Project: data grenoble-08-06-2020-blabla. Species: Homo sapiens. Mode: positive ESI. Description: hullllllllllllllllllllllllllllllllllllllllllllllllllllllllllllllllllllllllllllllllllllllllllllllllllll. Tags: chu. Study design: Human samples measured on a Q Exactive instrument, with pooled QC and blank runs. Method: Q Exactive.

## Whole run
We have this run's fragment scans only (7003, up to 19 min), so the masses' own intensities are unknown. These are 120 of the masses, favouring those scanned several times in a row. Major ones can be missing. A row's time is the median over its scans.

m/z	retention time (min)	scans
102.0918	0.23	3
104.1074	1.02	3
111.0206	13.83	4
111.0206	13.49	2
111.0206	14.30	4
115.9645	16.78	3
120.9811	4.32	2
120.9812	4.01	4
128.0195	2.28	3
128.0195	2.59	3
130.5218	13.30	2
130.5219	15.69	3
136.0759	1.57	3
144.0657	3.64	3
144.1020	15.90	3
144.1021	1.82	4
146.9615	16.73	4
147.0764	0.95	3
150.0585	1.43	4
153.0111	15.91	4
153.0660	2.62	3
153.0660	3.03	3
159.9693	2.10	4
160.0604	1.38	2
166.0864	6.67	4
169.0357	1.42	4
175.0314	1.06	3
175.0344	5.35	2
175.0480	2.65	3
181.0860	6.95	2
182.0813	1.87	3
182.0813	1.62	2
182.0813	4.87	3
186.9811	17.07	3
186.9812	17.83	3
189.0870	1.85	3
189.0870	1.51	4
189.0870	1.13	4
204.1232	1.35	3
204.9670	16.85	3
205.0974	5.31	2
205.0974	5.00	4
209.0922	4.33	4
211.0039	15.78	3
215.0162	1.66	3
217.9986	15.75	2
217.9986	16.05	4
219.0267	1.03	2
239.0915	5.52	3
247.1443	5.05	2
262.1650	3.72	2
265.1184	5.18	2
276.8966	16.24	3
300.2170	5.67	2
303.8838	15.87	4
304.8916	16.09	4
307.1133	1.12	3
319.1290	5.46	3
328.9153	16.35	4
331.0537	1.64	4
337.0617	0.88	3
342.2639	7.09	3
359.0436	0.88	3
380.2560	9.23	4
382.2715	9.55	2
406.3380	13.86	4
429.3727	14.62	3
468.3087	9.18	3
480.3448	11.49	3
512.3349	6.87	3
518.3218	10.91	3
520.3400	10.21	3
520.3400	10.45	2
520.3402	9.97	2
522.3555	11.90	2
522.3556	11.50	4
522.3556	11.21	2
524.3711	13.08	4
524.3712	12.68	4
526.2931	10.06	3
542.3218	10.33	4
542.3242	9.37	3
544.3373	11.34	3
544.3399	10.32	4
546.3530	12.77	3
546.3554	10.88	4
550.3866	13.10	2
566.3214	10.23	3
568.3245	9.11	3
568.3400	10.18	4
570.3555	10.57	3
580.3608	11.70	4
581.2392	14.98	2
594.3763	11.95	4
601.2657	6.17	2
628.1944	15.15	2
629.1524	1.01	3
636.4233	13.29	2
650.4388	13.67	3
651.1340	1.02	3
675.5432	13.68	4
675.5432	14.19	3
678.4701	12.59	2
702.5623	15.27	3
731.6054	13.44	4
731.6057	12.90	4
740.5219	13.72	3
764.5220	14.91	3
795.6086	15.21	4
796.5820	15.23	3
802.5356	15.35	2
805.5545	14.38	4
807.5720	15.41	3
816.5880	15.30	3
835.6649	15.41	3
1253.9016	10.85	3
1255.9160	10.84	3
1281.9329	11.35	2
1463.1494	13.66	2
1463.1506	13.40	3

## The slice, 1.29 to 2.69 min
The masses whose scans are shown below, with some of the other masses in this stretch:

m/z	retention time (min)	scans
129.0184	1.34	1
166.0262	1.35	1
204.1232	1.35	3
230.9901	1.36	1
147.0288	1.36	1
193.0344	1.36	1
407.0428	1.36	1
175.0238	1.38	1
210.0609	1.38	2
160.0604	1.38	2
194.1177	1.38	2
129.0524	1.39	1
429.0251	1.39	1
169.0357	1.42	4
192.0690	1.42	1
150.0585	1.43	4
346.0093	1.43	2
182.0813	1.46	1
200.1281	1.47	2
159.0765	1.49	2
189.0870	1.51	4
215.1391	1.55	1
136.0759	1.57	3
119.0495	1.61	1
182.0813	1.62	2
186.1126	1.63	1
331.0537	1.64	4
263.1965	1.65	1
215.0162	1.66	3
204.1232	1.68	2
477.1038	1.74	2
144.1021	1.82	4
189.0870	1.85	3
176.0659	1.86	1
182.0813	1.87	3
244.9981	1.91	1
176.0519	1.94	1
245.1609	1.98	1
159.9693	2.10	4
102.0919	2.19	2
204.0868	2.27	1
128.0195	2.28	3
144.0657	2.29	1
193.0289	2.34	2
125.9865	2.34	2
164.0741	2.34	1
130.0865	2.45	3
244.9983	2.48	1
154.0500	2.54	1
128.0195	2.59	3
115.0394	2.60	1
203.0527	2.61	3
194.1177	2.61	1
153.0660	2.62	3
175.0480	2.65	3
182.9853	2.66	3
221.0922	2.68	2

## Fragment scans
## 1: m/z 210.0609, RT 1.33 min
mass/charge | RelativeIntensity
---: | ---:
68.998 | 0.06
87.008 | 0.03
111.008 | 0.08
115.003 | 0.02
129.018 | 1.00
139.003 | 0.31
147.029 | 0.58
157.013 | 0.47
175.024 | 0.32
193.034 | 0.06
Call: C6H8O7, seen as [M+NH4]+. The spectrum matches Citric acid, O=C(O)CC(O)(CC(=O)O)C(=O)O (MSI level 2). Class: Organic acids and derivatives > Carboxylic acids and derivatives.
Annotated peaks:
175.024: C6H7O6+ (loss of H2O + NH3)
157.013: C6H5O5+ (loss of 2 H2O + NH3)
147.029: C5H7O5+ (loss of CH5NO2)
129.018: C5H5O4+
115.003: C4H3O4+
111.008: C5H3O3+
87.008: C3H3O3+ (loss of C3H9NO4)
68.998: C3HO2+

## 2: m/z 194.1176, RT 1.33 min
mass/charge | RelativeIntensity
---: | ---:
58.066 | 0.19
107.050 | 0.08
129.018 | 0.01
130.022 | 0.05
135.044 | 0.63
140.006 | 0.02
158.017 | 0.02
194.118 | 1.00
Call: Tentatively (4-carboxyphenyl)methyl-trimethylazanium, C[N+](C)(C)Cc1ccc(C(=O)O)cc1 (C11H16NO2, [M]+). Estimated probability 0.57.
Ranked candidates for C11H16NO2 [M]+:
(4-carboxyphenyl)methyl-trimethylazanium, C[N+](C)(C)Cc1ccc(C(=O)O)cc1 0.57
(3-carboxyphenyl)methyl-trimethylazanium, C[N+](C)(C)Cc1cccc(C(=O)O)c1 0.06
something else 0.37
Annotated peaks:
194.118: precursor
135.044: C8H7O2+ (loss of C3H9N)
107.050: C7H7O+ (loss of C4H9NO)
58.066: C3H8N+ (loss of C8H8O2)

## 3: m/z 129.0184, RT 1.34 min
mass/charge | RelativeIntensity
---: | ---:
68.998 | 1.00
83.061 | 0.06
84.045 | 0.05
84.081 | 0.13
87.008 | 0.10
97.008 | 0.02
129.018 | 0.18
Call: Mass differences fit C2H2O to 87.008, C2H4O2 to 68.998. Low-mass fragments fit 87.008 C3H3O3+. No confident formula. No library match.

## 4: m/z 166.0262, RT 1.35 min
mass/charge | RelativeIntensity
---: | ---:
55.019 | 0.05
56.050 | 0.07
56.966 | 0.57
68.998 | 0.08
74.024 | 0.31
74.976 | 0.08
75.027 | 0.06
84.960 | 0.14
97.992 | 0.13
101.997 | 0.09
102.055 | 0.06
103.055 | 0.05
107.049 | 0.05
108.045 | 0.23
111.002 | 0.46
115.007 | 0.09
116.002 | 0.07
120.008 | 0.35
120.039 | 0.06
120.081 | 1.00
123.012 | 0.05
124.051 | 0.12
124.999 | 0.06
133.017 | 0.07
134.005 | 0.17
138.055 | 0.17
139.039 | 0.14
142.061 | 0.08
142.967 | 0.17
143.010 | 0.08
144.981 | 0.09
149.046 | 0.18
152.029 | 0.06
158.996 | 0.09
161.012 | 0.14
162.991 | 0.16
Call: Tentative composition C6H9KNO2+. This ion alone may not settle the call.

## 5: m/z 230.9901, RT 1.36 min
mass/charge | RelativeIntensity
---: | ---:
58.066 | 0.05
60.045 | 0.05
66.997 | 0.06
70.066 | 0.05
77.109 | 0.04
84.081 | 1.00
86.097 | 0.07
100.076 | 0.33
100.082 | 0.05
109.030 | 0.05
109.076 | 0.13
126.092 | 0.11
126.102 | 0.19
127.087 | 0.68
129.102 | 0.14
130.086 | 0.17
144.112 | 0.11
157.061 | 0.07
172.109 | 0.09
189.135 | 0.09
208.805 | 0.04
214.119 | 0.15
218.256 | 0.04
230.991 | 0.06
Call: Appears at about the same time as scan 1, and the two masses fit one molecule, C6H8O7, as [M+NH4]+ there and [M+K]+ here. Going by this scan only: No confident formula. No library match.

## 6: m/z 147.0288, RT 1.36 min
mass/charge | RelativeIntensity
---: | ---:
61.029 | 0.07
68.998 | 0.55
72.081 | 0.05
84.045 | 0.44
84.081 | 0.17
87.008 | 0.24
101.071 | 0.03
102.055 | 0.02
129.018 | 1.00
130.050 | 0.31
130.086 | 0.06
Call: Mass differences fit H2O to 129.018, C2H4O2 to 87.008. Low-mass fragments fit 87.008 C3H3O3+, 84.045 C4H6NO+. Possible markers: 84.045 (glutamate or glutamine fragment). No confident formula. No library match.

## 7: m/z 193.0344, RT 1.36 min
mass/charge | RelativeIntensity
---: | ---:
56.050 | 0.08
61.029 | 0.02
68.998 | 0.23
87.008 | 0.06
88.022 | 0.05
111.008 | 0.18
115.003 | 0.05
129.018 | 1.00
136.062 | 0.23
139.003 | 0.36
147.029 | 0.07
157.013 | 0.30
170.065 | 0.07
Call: Comes out with scan 1, and the two masses fit one molecule, C6H8O7, as [M+NH4]+ there and [M+H]+ here. Putatively Citric acid (C6H8O7, [M+H]+): O=C(O)CC(O)(CC(=O)O)C(=O)O. (Organic acids and derivatives / Carboxylic acids and derivatives).
Annotated peaks:
157.013: C6H5O5+ (loss of 2 H2O)
147.029: C5H7O5+ (loss of CH2O2)
129.018: C5H5O4+ (loss of CH2O2 + H2O)
115.003: C4H3O4+ (loss of C2H6O3)
111.008: C5H3O3+
87.008: C3H3O3+ (loss of C3H6O4)
68.998: C3HO2+ (loss of C3H8O5)

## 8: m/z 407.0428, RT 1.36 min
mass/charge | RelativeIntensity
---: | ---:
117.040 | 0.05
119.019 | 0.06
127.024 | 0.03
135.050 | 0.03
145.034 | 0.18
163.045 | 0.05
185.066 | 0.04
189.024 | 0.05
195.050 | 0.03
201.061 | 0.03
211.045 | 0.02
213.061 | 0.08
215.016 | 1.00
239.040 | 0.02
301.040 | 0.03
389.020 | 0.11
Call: Comes out with scan 1, and together they fit one molecule, C6H8O7, as [M+NH4]+ there and [2M+Na]+ here. [2M+Na]+ of C6H8O7, probably Citric acid, O=C(O)CC(O)(CC(=O)O)C(=O)O. Estimated probability 0.83. Likely class: Carboxylic acids and derivatives. This ion alone may not settle the call.
Annotated peaks:
215.016: C6H8NaO7+ (loss of C6H8O7)
213.061: C6H13O8+ (loss of C6H3NaO6)
185.066: C5H13O7+

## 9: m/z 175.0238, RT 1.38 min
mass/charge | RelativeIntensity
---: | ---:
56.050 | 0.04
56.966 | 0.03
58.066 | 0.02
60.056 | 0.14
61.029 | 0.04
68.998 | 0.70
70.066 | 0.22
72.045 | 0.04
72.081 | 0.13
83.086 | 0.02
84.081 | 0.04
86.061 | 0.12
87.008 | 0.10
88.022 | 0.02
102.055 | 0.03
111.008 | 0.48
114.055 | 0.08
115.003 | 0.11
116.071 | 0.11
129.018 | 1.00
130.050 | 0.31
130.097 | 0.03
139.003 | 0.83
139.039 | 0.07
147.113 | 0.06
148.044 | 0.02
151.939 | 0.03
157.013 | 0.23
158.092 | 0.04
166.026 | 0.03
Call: Elutes with scan 1, and the two masses fit one molecule, C6H8O7, as [M+NH4]+ there and [M+H-H2O]+ here. Going by this scan only: Mass differences fit H2O to 157.013, 2 H2O to 139.003, CH2O2 to 129.018, CH2O2 + H2O to 111.008. Low-mass fragments fit 115.003 C4H3O4+, 111.008 C5H3O3+, 87.008 C3H3O3+. No confident formula. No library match.

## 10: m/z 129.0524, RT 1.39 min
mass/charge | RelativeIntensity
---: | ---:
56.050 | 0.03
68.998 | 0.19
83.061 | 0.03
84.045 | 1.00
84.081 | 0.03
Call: Tentative composition C4H10NaO3+. This ion alone may not settle the call. Much of the strong signal is not assigned to this ion.

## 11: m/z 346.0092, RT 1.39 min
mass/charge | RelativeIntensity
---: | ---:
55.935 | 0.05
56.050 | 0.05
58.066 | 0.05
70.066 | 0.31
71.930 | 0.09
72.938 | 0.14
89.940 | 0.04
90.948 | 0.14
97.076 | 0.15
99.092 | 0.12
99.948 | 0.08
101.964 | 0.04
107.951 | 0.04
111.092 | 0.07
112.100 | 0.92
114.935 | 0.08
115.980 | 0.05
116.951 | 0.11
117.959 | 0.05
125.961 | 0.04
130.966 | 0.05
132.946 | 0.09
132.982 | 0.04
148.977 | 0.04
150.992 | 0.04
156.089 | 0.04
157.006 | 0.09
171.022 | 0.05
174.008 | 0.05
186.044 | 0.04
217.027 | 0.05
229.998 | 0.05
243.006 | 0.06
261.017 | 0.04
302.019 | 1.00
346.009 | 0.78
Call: Likely iron adduct ion: FeC10H14N2O8+. Estimated probability 0.67.

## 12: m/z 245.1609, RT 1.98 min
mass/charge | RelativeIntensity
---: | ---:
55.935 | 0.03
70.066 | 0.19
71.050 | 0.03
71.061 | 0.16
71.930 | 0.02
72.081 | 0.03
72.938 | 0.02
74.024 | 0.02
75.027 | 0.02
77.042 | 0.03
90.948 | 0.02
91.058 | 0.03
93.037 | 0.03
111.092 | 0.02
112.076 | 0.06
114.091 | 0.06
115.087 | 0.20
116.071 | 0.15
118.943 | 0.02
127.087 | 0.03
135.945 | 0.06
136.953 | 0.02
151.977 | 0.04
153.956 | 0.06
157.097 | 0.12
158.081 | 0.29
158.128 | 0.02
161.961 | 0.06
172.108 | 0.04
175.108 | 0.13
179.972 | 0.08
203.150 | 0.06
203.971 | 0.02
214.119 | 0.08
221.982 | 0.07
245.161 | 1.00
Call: Ion C10H21N4O3+, likely [M+H]+ of C10H20N4O3; structure open. Estimated probability 0.95. Likely class: Carboxylic acids and derivatives.
Ranked candidates for C10H20N4O3 [M+H]+:
CN=C(NC)NCCCC(NC(C)=O)C(=O)O (in silico) 0.22
something else 0.78
Annotated peaks:
245.161: precursor
214.119: C9H16N3O3+ (loss of CH5N)
175.108: C7H15N2O3+ (loss of C3H6N2)
158.081: C7H12NO3+ (loss of C3H9N3)
157.097: C7H13N2O2+ (loss of C3H8N2O)
127.087: C6H11N2O+ (loss of C4H10N2O2)
116.071: C5H10NO2+ (loss of C5H11N3O)
115.087: C5H11N2O+ (loss of C5H10N2O2)
114.091: C6H12NO+ (loss of C4H9N3O2)
112.076: C6H10NO+ (loss of C4H11N3O2)
111.092: C6H11N2+ (loss of C4H10N2O3)
74.024: C2H4NO2+ (loss of C8H17N3O)
72.081: C4H10N+ (loss of C6H11N3O3)
71.061: C3H7N2+ (loss of C7H14N2O3)
71.050: C4H7O+ (loss of C6H14N4O2)
70.066: C4H8N+ (loss of C6H13N3O3)

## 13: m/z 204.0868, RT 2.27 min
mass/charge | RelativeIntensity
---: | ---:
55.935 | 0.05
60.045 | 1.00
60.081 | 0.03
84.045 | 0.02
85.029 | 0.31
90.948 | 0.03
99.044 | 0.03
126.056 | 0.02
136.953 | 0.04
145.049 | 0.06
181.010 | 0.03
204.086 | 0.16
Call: The ion is C8H14NO5+. Estimated probability 0.98.
Ranked candidates:
N-Acetyl-glucopyranosylamine, CC(=O)NC1OC(CO)C(O)C(O)C1O as [M+H-H2O]+ 0.10
CC(=O)NC1=CC(O)C(O)C(CO)O1 as [M+H]+ 0.06
something else 0.84
Annotated peaks:
204.086: precursor
145.049: C6H9O4+ (loss of C2H5NO)
85.029: C4H5O2+ (loss of C4H9NO3)
60.045: C2H6NO+ (loss of C6H8O4)

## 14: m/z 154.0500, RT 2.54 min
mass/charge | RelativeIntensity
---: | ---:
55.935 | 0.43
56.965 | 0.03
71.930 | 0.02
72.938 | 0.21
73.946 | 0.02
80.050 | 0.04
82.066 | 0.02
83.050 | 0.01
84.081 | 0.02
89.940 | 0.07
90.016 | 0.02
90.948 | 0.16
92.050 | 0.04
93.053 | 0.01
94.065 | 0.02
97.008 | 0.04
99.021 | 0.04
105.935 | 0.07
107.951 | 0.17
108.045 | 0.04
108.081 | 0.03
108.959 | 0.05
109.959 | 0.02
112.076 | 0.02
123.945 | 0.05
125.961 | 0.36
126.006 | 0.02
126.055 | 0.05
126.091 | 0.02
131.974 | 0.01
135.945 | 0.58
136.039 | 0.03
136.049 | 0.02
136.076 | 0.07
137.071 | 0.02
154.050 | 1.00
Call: Tentative composition C7H8NO3+. Much of the strong signal is not assigned to this ion.

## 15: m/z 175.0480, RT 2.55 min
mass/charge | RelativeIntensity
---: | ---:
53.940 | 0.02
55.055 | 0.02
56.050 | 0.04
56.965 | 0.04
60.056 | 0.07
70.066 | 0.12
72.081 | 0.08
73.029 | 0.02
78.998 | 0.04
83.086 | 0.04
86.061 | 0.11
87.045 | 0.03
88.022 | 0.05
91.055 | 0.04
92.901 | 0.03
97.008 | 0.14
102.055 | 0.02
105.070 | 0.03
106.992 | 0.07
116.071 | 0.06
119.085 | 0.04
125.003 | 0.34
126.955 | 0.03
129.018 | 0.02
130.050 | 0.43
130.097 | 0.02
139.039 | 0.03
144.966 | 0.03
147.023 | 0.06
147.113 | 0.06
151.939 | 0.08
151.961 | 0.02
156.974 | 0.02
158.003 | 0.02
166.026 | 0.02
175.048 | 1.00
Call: The ion is C7H8N2NaO2+. This ion alone may not settle the call.

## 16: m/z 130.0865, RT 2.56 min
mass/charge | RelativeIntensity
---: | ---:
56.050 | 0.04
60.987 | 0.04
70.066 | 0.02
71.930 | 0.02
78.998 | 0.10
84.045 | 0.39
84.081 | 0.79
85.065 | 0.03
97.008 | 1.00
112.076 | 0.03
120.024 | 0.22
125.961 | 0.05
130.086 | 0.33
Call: The ion is C6H12NO2+.

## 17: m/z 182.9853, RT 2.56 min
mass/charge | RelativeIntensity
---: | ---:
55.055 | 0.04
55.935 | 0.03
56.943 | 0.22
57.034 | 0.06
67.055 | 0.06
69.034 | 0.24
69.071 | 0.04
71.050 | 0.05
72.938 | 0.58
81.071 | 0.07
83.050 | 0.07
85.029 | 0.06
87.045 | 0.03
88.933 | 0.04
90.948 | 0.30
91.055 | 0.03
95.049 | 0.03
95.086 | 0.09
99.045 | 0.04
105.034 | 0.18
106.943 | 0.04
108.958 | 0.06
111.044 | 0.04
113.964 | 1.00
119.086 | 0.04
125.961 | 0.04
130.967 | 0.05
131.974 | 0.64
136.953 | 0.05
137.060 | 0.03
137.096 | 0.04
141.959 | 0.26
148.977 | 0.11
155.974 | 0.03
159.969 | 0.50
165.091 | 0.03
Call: Likely inorganic or metal-containing ion. A better scan would help confirm this. Estimated probability 0.78.

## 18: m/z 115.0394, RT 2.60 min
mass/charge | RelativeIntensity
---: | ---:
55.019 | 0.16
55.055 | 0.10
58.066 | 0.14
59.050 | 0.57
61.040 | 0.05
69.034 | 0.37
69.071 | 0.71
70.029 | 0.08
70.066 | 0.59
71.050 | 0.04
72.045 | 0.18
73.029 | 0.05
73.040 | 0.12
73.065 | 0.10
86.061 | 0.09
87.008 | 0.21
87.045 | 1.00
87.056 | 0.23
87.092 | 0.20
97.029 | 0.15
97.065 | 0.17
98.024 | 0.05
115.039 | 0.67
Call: Mass differences fit CO to 87.045, C2H4 to 87.008, CH2O2 to 69.034, C2H4O2 to 55.019. Low-mass fragments fit 97.029 C5H5O2+, 87.045 C4H7O2+, 87.008 C3H3O3+, 73.040 C2H5N2O+, 73.029 C3H5O2+, 70.029 C3H4NO+, 69.034 C4H5O+, 55.019 C3H3O+. No confident formula. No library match.

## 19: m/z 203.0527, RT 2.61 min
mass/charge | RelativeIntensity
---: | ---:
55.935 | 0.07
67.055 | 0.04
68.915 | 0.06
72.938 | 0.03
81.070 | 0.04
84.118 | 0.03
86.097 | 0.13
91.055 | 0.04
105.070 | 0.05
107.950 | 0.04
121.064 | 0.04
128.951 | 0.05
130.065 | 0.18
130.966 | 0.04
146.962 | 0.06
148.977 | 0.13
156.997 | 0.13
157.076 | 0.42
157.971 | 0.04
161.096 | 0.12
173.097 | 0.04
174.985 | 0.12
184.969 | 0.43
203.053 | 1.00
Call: Likely calcium adduct ion: CaC6H15N2OS+. Estimated probability 0.51.

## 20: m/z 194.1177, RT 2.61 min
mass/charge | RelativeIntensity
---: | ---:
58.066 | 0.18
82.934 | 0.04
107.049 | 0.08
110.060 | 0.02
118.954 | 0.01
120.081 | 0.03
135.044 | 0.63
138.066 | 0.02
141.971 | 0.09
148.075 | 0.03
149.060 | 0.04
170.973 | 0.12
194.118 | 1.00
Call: Tentatively (4-carboxyphenyl)methyl-trimethylazanium, C[N+](C)(C)Cc1ccc(C(=O)O)cc1 (C11H16NO2, [M]+). Estimated probability 0.54.
Ranked candidates for C11H16NO2 [M]+:
(4-carboxyphenyl)methyl-trimethylazanium, C[N+](C)(C)Cc1ccc(C(=O)O)cc1 0.54
(3-carboxyphenyl)methyl-trimethylazanium, C[N+](C)(C)Cc1cccc(C(=O)O)c1 0.06
something else 0.40
Annotated peaks:
194.118: precursor
149.060: C9H9O2+ (loss of C2H7N)
135.044: C8H7O2+ (loss of C3H9N)
120.081: C8H10N+ (loss of C3H6O2)
107.049: C7H7O+ (loss of C4H9NO)
58.066: C3H8N+ (loss of C8H8O2)

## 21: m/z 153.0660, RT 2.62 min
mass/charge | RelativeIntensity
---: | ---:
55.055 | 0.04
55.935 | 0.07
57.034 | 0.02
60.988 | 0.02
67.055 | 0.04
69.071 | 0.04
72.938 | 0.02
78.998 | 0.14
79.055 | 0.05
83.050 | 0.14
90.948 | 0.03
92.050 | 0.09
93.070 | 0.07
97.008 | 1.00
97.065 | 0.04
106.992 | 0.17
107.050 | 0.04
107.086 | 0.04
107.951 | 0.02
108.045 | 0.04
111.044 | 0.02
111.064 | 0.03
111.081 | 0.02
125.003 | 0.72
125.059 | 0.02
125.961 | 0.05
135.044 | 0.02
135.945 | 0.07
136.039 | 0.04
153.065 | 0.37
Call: The ion is C7H9N2O2+. Much of the strong signal is not assigned to this ion.

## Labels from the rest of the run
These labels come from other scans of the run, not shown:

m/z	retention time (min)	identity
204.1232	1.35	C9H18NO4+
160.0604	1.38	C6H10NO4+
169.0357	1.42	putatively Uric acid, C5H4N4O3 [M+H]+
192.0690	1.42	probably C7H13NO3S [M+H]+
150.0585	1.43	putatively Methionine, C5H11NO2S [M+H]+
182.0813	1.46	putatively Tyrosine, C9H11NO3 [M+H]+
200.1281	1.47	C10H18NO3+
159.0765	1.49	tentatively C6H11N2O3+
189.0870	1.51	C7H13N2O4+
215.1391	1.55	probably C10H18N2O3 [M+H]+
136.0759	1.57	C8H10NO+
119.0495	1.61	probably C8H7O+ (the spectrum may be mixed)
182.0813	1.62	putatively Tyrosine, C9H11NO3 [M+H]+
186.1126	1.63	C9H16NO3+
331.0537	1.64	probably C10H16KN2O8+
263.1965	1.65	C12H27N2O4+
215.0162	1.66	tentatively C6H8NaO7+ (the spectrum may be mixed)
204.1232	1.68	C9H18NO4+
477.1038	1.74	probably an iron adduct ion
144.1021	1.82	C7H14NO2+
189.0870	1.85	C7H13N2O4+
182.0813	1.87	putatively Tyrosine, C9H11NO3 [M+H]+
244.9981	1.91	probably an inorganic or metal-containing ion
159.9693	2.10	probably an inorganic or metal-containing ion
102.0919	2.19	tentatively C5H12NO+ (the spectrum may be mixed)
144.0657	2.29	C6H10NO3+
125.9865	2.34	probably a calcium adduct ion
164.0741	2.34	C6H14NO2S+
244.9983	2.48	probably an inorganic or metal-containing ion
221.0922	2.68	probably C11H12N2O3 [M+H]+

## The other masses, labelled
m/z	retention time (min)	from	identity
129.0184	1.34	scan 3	unassigned
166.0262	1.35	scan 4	tentatively C6H9KNO2+
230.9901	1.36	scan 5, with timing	probably [M+K]+ of the molecule that gives 193.0344 (putatively Citric acid)
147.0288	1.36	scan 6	unassigned
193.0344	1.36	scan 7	putatively Citric acid, C6H8O7 [M+H]+
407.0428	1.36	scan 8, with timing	probably [2M+Na]+ of the molecule that gives 193.0344 (putatively Citric acid)
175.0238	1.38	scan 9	unassigned
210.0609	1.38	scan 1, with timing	probably [M+NH4]+ of the molecule that gives 193.0344 (putatively Citric acid)
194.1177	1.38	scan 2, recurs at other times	tentatively (4-carboxyphenyl)methyl-trimethylazanium, C11H16NO2 [M]+, usually a lab contaminant (perhaps background, or a peak's tail)
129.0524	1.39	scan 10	tentatively C4H10NaO3+ (the spectrum may be mixed)
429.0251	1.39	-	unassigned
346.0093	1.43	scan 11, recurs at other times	probably an iron adduct ion (perhaps background, or a peak's tail)
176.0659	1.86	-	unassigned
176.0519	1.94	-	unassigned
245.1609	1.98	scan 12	probably C10H20N4O3 [M+H]+
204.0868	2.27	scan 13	C8H14NO5+
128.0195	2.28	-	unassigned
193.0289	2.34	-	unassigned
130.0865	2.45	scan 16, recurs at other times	probably C6H12NO2+ (perhaps background, or a peak's tail)
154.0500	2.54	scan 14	tentatively C7H8NO3+ (the spectrum may be mixed)
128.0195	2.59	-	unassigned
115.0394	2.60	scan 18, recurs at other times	unassigned (perhaps background, or a peak's tail)
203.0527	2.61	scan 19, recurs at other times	probably a calcium adduct ion (perhaps background, or a peak's tail)
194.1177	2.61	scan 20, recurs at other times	tentatively (4-carboxyphenyl)methyl-trimethylazanium, C11H16NO2 [M]+, usually a lab contaminant (perhaps background, or a peak's tail)
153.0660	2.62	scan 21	probably C7H9N2O2+ (the spectrum may be mixed)
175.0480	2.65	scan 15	probably C7H8N2NaO2+
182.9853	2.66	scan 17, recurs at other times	probably an inorganic or metal-containing ion (perhaps background, or a peak's tail)

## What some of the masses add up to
- At 1.36 min, 4 masses probably come from one molecule, putatively Citric acid (C6H8O7): 193.0344 [M+H]+, 210.0609 [M+NH4]+, 230.9901 [M+K]+ and 407.0428 [2M+Na]+.